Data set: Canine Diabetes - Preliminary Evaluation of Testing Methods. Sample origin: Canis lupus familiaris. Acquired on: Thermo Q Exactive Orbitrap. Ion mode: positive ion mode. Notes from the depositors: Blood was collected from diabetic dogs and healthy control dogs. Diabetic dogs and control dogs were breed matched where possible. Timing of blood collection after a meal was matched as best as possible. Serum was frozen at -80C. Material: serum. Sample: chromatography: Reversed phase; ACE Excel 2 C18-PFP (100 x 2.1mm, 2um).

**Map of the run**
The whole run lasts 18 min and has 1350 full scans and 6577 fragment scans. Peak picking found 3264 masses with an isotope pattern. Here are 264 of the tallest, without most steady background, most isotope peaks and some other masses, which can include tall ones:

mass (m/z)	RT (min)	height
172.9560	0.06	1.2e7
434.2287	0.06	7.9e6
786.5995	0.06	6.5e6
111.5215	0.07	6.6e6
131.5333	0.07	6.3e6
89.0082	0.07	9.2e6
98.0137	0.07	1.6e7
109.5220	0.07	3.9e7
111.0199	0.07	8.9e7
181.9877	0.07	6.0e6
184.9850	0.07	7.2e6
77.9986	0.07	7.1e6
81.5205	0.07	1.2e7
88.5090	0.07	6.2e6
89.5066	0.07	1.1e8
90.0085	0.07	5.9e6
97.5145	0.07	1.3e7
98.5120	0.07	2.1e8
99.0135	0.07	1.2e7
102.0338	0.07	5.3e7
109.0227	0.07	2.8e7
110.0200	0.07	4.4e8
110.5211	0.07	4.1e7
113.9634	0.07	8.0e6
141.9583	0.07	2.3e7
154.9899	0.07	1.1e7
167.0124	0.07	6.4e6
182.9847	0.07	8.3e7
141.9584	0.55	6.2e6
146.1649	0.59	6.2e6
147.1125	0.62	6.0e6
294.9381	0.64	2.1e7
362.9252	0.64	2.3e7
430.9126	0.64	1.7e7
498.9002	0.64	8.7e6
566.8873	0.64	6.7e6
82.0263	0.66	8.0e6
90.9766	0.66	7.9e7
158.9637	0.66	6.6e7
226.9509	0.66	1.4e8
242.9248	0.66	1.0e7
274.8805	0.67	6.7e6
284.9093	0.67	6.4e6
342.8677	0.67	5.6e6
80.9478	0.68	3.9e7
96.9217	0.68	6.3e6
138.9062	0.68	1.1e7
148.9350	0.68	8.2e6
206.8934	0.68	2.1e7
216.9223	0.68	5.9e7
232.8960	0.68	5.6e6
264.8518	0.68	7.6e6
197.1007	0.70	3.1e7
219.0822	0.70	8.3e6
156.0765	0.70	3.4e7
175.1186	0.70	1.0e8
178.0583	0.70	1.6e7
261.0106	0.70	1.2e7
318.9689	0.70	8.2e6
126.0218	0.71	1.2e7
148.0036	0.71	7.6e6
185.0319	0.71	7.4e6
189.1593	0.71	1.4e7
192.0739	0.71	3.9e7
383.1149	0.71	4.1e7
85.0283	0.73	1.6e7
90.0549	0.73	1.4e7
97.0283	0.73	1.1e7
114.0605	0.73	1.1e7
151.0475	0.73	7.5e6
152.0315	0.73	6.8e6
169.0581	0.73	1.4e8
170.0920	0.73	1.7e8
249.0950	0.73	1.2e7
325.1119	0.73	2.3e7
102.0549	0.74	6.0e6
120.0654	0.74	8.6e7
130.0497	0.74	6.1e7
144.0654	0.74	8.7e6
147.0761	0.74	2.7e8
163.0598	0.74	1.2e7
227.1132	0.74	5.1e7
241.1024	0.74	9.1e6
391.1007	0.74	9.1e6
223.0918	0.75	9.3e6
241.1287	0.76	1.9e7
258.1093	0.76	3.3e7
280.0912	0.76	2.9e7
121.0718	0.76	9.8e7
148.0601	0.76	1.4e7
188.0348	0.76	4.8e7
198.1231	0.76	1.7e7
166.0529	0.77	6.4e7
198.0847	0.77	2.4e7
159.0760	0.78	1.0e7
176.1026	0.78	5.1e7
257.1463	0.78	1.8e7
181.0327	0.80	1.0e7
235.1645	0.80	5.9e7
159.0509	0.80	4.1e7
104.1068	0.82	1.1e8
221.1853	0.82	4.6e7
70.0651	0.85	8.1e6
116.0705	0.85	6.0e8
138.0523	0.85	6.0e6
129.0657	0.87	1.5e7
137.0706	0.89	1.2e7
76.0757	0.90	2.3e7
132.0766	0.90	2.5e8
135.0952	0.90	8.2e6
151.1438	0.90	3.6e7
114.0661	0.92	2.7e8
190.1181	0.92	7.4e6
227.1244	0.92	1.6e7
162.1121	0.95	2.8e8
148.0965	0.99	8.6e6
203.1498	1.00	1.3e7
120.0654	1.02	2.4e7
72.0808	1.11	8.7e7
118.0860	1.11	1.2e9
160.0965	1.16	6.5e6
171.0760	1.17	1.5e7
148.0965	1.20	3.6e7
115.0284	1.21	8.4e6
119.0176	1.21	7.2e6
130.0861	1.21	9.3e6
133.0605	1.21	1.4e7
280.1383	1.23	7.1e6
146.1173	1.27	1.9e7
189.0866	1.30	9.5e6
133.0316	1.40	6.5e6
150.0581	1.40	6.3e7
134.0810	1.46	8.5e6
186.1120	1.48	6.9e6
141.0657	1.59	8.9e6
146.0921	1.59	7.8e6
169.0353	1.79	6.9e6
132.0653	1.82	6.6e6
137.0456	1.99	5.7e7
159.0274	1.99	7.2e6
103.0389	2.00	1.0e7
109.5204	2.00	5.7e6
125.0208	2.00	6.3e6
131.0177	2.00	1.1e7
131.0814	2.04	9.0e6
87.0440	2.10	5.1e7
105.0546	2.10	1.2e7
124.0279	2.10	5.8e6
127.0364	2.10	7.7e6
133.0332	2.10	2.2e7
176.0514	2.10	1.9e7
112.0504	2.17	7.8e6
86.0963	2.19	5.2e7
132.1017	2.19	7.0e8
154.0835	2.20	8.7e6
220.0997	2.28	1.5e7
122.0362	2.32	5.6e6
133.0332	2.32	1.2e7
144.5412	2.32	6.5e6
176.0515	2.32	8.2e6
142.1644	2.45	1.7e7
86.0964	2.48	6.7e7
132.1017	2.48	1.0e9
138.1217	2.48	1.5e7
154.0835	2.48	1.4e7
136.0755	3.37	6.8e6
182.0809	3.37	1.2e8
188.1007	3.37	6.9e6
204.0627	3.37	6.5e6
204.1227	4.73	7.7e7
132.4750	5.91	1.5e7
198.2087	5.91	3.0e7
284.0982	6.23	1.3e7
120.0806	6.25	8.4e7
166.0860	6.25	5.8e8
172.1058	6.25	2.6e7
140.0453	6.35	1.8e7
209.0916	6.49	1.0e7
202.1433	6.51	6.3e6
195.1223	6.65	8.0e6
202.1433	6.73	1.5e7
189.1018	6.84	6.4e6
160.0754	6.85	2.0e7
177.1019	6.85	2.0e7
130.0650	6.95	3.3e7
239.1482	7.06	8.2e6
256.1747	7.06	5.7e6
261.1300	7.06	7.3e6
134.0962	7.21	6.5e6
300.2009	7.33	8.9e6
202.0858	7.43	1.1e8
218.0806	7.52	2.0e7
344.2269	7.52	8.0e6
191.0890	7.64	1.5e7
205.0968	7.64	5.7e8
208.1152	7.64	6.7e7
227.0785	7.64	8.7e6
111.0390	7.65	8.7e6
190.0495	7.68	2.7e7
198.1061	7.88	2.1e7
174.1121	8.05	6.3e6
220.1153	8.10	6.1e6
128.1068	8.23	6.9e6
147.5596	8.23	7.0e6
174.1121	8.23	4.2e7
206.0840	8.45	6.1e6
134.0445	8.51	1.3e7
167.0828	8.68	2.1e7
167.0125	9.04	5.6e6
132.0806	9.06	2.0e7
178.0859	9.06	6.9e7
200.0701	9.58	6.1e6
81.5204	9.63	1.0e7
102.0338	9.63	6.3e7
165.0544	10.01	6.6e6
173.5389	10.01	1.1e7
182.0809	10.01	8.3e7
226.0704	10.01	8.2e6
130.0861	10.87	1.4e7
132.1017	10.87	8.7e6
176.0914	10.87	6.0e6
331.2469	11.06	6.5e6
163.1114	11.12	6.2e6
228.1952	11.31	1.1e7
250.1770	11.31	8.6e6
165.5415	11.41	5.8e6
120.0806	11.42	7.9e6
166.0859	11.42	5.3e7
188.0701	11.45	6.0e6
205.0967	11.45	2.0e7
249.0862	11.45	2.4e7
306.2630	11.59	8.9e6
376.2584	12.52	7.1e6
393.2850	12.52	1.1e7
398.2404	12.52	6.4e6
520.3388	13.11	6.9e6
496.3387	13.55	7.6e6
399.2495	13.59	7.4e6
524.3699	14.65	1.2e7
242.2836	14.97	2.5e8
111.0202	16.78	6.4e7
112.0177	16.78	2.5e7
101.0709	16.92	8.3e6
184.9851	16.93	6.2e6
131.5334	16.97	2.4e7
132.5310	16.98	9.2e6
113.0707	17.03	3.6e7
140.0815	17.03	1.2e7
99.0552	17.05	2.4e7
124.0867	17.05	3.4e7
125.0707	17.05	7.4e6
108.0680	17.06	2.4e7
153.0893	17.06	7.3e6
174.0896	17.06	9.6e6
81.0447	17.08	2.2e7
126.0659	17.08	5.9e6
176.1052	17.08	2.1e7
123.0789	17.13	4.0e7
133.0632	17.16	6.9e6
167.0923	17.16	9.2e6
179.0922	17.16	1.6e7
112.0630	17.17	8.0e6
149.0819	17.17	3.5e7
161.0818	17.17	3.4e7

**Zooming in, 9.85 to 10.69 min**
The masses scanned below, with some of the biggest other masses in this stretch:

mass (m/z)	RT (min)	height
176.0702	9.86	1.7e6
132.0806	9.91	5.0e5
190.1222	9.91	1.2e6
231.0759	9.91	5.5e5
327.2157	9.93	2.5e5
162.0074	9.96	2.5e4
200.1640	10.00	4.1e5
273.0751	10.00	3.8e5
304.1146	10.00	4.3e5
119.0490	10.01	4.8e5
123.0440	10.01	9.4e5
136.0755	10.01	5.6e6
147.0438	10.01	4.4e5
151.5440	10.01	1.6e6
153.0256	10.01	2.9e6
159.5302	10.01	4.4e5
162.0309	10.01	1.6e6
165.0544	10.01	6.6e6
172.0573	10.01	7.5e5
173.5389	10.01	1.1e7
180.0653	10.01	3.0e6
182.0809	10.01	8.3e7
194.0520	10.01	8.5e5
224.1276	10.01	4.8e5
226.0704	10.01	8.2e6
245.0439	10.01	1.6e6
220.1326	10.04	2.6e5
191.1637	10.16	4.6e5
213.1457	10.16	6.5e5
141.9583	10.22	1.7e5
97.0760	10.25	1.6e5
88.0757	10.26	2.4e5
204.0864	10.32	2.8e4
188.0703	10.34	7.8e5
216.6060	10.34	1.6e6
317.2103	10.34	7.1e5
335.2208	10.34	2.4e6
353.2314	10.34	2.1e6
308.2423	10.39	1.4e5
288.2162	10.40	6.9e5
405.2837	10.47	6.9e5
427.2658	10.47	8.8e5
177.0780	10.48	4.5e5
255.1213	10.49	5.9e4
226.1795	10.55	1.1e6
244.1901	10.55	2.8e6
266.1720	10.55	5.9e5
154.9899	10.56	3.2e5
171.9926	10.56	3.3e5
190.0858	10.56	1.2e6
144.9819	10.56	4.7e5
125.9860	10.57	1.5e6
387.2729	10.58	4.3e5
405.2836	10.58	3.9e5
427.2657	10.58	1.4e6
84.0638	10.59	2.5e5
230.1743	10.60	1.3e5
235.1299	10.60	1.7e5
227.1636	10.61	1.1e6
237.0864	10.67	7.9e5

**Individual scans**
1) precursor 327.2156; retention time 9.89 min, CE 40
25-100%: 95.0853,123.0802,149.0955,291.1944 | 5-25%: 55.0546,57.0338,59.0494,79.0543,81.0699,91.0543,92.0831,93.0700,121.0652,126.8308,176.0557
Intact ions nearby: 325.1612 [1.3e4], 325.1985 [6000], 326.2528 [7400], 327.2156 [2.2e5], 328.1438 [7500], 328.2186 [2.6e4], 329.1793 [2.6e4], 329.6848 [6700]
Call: Composition C18H31O5+; not identified further.
Peak assignments:
  55.0546 C4H7+
  57.0338 C3H5O+
  59.0494 C3H7O+
  79.0543 C6H7+
  81.0699 C6H9+
  91.0543 C7H7+
  93.0700 C7H9+
  95.0853 C7H11+
  121.0652 C8H9O+
  123.0802 C8H11O+
  149.0955 C10H13O+ (loss of C8H18O4)
  291.1944 C18H27O3+ (loss of 2 H2O)

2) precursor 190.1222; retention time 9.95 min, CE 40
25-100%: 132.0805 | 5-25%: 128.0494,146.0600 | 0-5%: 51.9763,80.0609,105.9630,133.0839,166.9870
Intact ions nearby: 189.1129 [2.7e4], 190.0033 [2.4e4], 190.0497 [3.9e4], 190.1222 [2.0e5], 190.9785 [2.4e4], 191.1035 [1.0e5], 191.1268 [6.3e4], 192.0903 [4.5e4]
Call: Composition C12H16NO+; not identified further.
Peak assignments:
  128.0494 C9H6N+
  132.0805 C9H10N+ (loss of C3H6O)
  146.0600 C9H8NO+ (loss of C3H8)

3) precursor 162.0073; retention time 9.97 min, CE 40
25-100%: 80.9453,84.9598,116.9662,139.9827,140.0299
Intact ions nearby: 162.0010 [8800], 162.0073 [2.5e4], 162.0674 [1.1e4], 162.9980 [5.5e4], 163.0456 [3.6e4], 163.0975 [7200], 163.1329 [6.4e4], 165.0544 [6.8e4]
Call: Likely inorganic or metal-containing ion.

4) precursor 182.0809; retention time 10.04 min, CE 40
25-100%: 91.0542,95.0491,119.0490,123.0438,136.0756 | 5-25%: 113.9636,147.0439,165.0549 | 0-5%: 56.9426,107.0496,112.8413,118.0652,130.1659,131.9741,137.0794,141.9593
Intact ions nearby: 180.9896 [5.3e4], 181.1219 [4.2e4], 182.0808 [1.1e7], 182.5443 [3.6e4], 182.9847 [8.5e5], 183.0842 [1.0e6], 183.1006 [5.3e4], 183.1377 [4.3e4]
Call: [M+H]+, C9H11NO3, NC(Cc1ccc(O)cc1)C(=O)O, Tyrosine [level 2].
Peak assignments:
  91.0542 C7H7+ (loss of C2H5NO3)
  95.0491 C6H7O+ (loss of C3H5NO2)
  107.0496 C7H7O+ (loss of C2H5NO2)
  118.0652 C8H8N+ (loss of CH2O2 + H2O)
  119.0490 C8H7O+ (loss of CH5NO2)
  123.0438 C7H7O2+ (loss of C2H5NO)
  136.0756 C8H10NO+ (loss of CH2O2)
  147.0439 C9H7O2+ (loss of H2O + NH3)
  165.0549 C9H9O3+ (loss of NH3)

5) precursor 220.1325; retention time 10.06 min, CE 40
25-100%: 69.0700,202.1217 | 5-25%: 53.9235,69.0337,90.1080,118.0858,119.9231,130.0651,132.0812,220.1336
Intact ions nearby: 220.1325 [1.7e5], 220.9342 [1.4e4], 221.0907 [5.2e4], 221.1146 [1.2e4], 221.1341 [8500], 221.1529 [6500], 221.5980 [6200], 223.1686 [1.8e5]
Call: Composition C13H18NO2+; not identified further.
Peak assignments:
  69.0337 C4H5O+ (loss of C9H13NO)
  69.0700 C5H9+ (loss of C8H9NO2)
  118.0858 C5H12NO2+ (loss of C8H6)
  130.0651 C9H8N+ (loss of C4H10O2)
  132.0812 C9H10N+ (loss of C4H8O2)
  202.1217 C13H16NO+ (loss of H2O)
  220.1336 precursor

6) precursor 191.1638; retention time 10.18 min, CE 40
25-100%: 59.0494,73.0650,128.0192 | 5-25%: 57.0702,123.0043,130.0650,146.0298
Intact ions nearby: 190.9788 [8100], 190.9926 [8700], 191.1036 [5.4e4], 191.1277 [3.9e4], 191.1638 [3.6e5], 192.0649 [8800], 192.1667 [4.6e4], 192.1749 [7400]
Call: Ion C10H23O3+, likely [M+H]+ of C10H22O3; structure open. Class: Organooxygen compounds.
Possible structures for C10H22O3 [M+H]+ (probability):
  1-(1-butoxypropan-2-yloxy)propan-2-ol, CCCCOCC(C)OCC(C)O (0.27)
  2-(2-butoxypropoxy)propan-1-ol, CCCCOC(C)COC(C)CO (0.05)
  3-(3-butoxypropoxy)propan-1-ol, CCCCOCCCOCCCO (in silico) (0.03)
  1-(2-butoxypropoxy)propan-2-ol, CCCCOC(C)COCC(C)O (0.03)
  something else (0.62)
Peak assignments:
  57.0702 C4H9+ (loss of C6H14O3)
  59.0494 C3H7O+ (loss of C7H16O2)
  73.0650 C4H9O+ (loss of C6H14O2)

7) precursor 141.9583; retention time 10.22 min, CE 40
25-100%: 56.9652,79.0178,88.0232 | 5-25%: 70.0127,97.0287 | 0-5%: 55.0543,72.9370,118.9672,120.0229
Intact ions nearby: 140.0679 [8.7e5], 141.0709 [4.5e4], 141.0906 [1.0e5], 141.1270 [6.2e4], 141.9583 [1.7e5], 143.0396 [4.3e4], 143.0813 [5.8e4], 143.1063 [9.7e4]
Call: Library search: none. No formula scored well.

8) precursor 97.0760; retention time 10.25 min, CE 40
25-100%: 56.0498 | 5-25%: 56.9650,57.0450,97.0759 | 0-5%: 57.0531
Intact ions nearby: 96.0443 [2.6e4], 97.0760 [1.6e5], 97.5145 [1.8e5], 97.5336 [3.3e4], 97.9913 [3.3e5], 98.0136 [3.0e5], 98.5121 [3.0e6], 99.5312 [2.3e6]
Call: Composition C5H9N2+; not identified further.
Peak assignments:
  56.0498 C3H6N+ (loss of C2H3N)
  57.0450 C2H5N2+ (loss of C3H4)
  97.0759 precursor

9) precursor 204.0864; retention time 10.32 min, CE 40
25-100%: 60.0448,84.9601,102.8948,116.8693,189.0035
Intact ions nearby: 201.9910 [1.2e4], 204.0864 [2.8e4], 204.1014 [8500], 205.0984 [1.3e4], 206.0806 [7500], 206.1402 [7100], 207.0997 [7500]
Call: Tentative composition C8H14NO5+. Possibly formed in the source. Some main peaks are unassigned, so the spectrum may be mixed.

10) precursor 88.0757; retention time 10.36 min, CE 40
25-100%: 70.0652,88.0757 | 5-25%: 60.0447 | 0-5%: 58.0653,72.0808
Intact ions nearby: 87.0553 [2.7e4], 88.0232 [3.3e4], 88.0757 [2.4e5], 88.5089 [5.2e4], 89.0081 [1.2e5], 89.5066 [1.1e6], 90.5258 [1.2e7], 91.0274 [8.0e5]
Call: Ion C4H10NO+, likely [M+H]+ of C4H9NO; structure open.
Possible structures for C4H9NO [M+H]+ (probability):
  Morpholine, C1COCCN1 (0.41)
  2-(1-Aziridinyl)ethanol, OCCN1CC1 (0.05)
  something else (0.54)
Peak assignments:
  58.0653 C3H8N+ (loss of CH2O)
  60.0447 C2H6NO+ (loss of C2H4)
  70.0652 C4H8N+ (loss of H2O)
  88.0757 precursor

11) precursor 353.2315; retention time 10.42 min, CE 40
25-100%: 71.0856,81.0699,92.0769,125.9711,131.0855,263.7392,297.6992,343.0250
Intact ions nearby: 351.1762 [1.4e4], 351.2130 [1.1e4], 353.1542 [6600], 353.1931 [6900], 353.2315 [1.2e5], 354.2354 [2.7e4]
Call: Tentative composition C20H33O5+. Some main peaks are unassigned, so the spectrum may be mixed.

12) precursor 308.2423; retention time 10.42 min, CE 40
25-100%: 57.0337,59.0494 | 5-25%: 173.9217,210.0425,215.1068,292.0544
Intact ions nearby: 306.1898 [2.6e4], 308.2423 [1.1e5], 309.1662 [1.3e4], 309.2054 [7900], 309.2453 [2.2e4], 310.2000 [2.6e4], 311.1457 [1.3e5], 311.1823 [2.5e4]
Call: Composition C15H34NO5+; not identified further. Another ion of the same compound would help confirm this.
Peak assignments:
  57.0337 C3H5O+
  59.0494 C3H7O+

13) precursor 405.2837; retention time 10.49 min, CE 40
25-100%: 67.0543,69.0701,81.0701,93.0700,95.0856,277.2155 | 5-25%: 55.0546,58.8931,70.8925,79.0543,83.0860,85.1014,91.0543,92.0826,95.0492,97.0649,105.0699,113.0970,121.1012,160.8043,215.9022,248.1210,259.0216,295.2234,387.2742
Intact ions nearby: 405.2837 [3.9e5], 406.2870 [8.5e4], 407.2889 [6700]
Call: Ion C21H41O7+, likely [M+H]+ of C21H40O7; structure open.
Peak assignments:
  55.0546 C4H7+
  67.0543 C5H7+
  69.0701 C5H9+
  79.0543 C6H7+
  81.0701 C6H9+
  83.0860 C6H11+
  85.1014 C6H13+
  91.0543 C7H7+
  93.0700 C7H9+
  95.0492 C6H7O+
  95.0856 C7H11+
  97.0649 C6H9O+
  105.0699 C8H9+
  113.0970 C7H13O+
  121.1012 C9H13+
  277.2155 C18H29O2+
  387.2742 C21H39O6+ (loss of H2O)

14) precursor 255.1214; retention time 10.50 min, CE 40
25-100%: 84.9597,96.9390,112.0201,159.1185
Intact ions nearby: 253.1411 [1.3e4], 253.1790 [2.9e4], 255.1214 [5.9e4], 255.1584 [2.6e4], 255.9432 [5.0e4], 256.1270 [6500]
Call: Tentative composition C13H19O5+. This scan alone may not settle the call. Some main peaks are unassigned, so the spectrum may be mixed.

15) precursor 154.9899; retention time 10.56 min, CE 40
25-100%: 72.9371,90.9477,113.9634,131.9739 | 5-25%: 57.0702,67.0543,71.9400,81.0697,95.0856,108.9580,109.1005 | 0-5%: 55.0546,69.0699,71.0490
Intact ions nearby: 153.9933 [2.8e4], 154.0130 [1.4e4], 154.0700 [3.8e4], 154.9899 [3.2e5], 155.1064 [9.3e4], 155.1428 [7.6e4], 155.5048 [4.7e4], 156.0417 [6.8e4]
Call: Likely inorganic or metal-containing ion.

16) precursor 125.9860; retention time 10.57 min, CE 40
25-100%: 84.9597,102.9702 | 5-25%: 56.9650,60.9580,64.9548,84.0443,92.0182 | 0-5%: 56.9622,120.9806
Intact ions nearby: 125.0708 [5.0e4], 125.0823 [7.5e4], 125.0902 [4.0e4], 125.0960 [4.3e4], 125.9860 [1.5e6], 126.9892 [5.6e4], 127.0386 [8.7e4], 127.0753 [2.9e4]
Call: Likely inorganic or metal-containing ion.

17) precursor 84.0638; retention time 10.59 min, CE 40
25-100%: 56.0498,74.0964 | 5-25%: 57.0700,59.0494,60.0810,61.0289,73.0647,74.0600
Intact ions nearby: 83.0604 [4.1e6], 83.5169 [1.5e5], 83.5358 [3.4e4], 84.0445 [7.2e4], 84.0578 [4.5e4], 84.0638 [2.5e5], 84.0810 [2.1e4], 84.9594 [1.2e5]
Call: Composition C4H7N2+; not identified further. The selected precursor is its M+1 isotope peak. The spectrum may be mixed.

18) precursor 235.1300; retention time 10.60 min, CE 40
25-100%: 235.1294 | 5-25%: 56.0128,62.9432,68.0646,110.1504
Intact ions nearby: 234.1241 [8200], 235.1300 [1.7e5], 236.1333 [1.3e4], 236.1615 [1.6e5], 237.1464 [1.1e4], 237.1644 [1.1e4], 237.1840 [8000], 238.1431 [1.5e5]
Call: Composition C12H20NaO3+; not identified further. Another ion of the same compound would help confirm this.

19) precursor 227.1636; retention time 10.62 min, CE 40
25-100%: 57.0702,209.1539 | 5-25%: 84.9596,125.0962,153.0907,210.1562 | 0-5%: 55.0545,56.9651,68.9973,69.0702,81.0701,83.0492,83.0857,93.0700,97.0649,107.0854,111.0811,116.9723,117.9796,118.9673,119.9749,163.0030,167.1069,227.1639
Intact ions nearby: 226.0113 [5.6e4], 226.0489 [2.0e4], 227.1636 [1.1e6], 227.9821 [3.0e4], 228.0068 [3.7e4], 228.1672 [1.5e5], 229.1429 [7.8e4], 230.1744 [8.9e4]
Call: Composition C13H23O3+; not identified further.
Peak assignments:
  57.0702 C4H9+ (loss of C9H14O3)
  68.9973 C3HO2+ (loss of C10H22O)
  69.0702 C5H9+ (loss of C8H14O3)
  125.0962 C8H13O+ (loss of C5H10O2)
  153.0907 C9H13O2+ (loss of C4H10O)
  209.1539 C13H21O2+ (loss of H2O)
  227.1639 precursor

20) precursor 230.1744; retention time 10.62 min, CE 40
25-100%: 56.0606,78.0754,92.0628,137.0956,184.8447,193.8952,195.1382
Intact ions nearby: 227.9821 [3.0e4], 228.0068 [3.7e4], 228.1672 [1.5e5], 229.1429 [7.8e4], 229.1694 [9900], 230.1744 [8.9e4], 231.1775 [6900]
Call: Composition C12H24NO3+; not identified further.

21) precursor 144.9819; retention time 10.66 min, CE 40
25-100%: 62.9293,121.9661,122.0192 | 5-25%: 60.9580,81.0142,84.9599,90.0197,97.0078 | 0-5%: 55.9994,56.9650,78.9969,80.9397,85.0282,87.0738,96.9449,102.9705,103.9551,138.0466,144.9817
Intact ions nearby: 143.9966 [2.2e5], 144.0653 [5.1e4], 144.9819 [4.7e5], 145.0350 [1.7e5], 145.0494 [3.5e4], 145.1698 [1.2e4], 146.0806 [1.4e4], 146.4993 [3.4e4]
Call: Likely inorganic or metal-containing ion. This scan alone may not settle the call.

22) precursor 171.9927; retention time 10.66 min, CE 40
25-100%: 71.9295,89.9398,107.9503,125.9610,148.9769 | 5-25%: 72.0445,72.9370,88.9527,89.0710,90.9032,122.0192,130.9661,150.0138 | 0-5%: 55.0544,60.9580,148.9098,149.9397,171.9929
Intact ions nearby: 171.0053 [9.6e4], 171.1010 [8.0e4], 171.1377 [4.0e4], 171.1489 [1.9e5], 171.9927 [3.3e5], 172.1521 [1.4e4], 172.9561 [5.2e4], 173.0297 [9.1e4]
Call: Likely inorganic or metal-containing ion.

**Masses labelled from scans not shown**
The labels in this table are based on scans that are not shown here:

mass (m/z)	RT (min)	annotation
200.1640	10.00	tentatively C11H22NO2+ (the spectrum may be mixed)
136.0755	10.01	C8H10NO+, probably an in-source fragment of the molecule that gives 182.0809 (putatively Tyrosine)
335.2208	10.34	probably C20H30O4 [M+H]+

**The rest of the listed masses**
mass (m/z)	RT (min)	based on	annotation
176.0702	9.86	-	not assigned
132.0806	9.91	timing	probably an in-source fragment of the molecule that gives 190.1222 (C12H16NO+)
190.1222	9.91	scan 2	C12H16NO+
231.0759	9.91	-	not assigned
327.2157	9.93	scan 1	C18H31O5+
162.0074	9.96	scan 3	probably an inorganic or metal-containing ion
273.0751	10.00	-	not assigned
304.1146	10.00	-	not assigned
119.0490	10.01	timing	probably an in-source fragment of the molecule that gives 182.0809 (putatively Tyrosine)
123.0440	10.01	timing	probably an in-source fragment of the molecule that gives 182.0809 (putatively Tyrosine)
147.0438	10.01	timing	probably an in-source fragment of the molecule that gives 182.0809 (putatively Tyrosine)
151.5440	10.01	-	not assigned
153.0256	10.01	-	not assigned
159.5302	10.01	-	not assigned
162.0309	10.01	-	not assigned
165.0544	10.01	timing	probably [M+H-NH3]+ of the molecule that gives 182.0809 (putatively Tyrosine)
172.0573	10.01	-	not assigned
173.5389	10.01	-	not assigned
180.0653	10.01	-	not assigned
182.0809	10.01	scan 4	putatively Tyrosine, C9H11NO3 [M+H]+
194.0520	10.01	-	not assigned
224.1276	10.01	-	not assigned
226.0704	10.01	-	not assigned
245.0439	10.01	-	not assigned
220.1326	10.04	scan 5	C13H18NO2+
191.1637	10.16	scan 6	probably C10H22O3 [M+H]+
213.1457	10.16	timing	probably [M+Na]+ of the molecule that gives 191.1637 (C10H22O3)
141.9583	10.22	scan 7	not assigned
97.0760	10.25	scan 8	C5H9N2+
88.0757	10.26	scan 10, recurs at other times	probably C4H9NO [M+H]+ (perhaps background, or a peak's tail)
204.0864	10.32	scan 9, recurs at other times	tentatively C8H14NO5+ (the spectrum may be mixed) (perhaps background, or a peak's tail)
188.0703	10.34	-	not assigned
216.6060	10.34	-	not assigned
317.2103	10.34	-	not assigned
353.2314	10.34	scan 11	tentatively C20H33O5+ (the spectrum may be mixed)
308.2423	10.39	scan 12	probably C15H34NO5+
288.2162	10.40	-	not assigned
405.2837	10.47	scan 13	probably C21H40O7 [M+H]+
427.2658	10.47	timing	probably [M+Na]+ of the molecule that gives 405.2837 (C21H40O7)
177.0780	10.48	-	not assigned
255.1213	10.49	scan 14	tentatively C13H19O5+ (the spectrum may be mixed)
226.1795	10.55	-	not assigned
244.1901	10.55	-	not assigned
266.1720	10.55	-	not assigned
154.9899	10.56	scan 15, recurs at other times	probably an inorganic or metal-containing ion (perhaps background, or a peak's tail)
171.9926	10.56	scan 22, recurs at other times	probably an inorganic or metal-containing ion (perhaps background, or a peak's tail)
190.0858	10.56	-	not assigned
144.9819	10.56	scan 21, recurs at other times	probably an inorganic or metal-containing ion (perhaps background, or a peak's tail)
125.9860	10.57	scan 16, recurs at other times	probably an inorganic or metal-containing ion (perhaps background, or a peak's tail)
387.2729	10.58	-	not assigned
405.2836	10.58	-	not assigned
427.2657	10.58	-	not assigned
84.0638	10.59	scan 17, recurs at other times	perhaps an isotope peak of C4H7N2+ (perhaps background, or a peak's tail)
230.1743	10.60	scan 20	probably C12H24NO3+
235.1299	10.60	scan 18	probably C12H20NaO3+
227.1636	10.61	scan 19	C13H23O3+
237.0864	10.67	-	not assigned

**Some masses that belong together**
- At 10.01 min, 6 masses probably come from one molecule, putatively Tyrosine (C9H11NO3): 182.0809 [M+H]+, 165.0544 [M+H-NH3]+, 119.0490 fragment, 123.0440 fragment, 136.0755 fragment and 147.0438 fragment.
- At 10.16 min, 2 masses probably come from one molecule, C10H22O3: 191.1637 [M+H]+ and 213.1457 [M+Na]+.
- At 10.47 min, 2 masses probably come from one molecule, C21H40O7: 405.2837 [M+H]+ and 427.2658 [M+Na]+.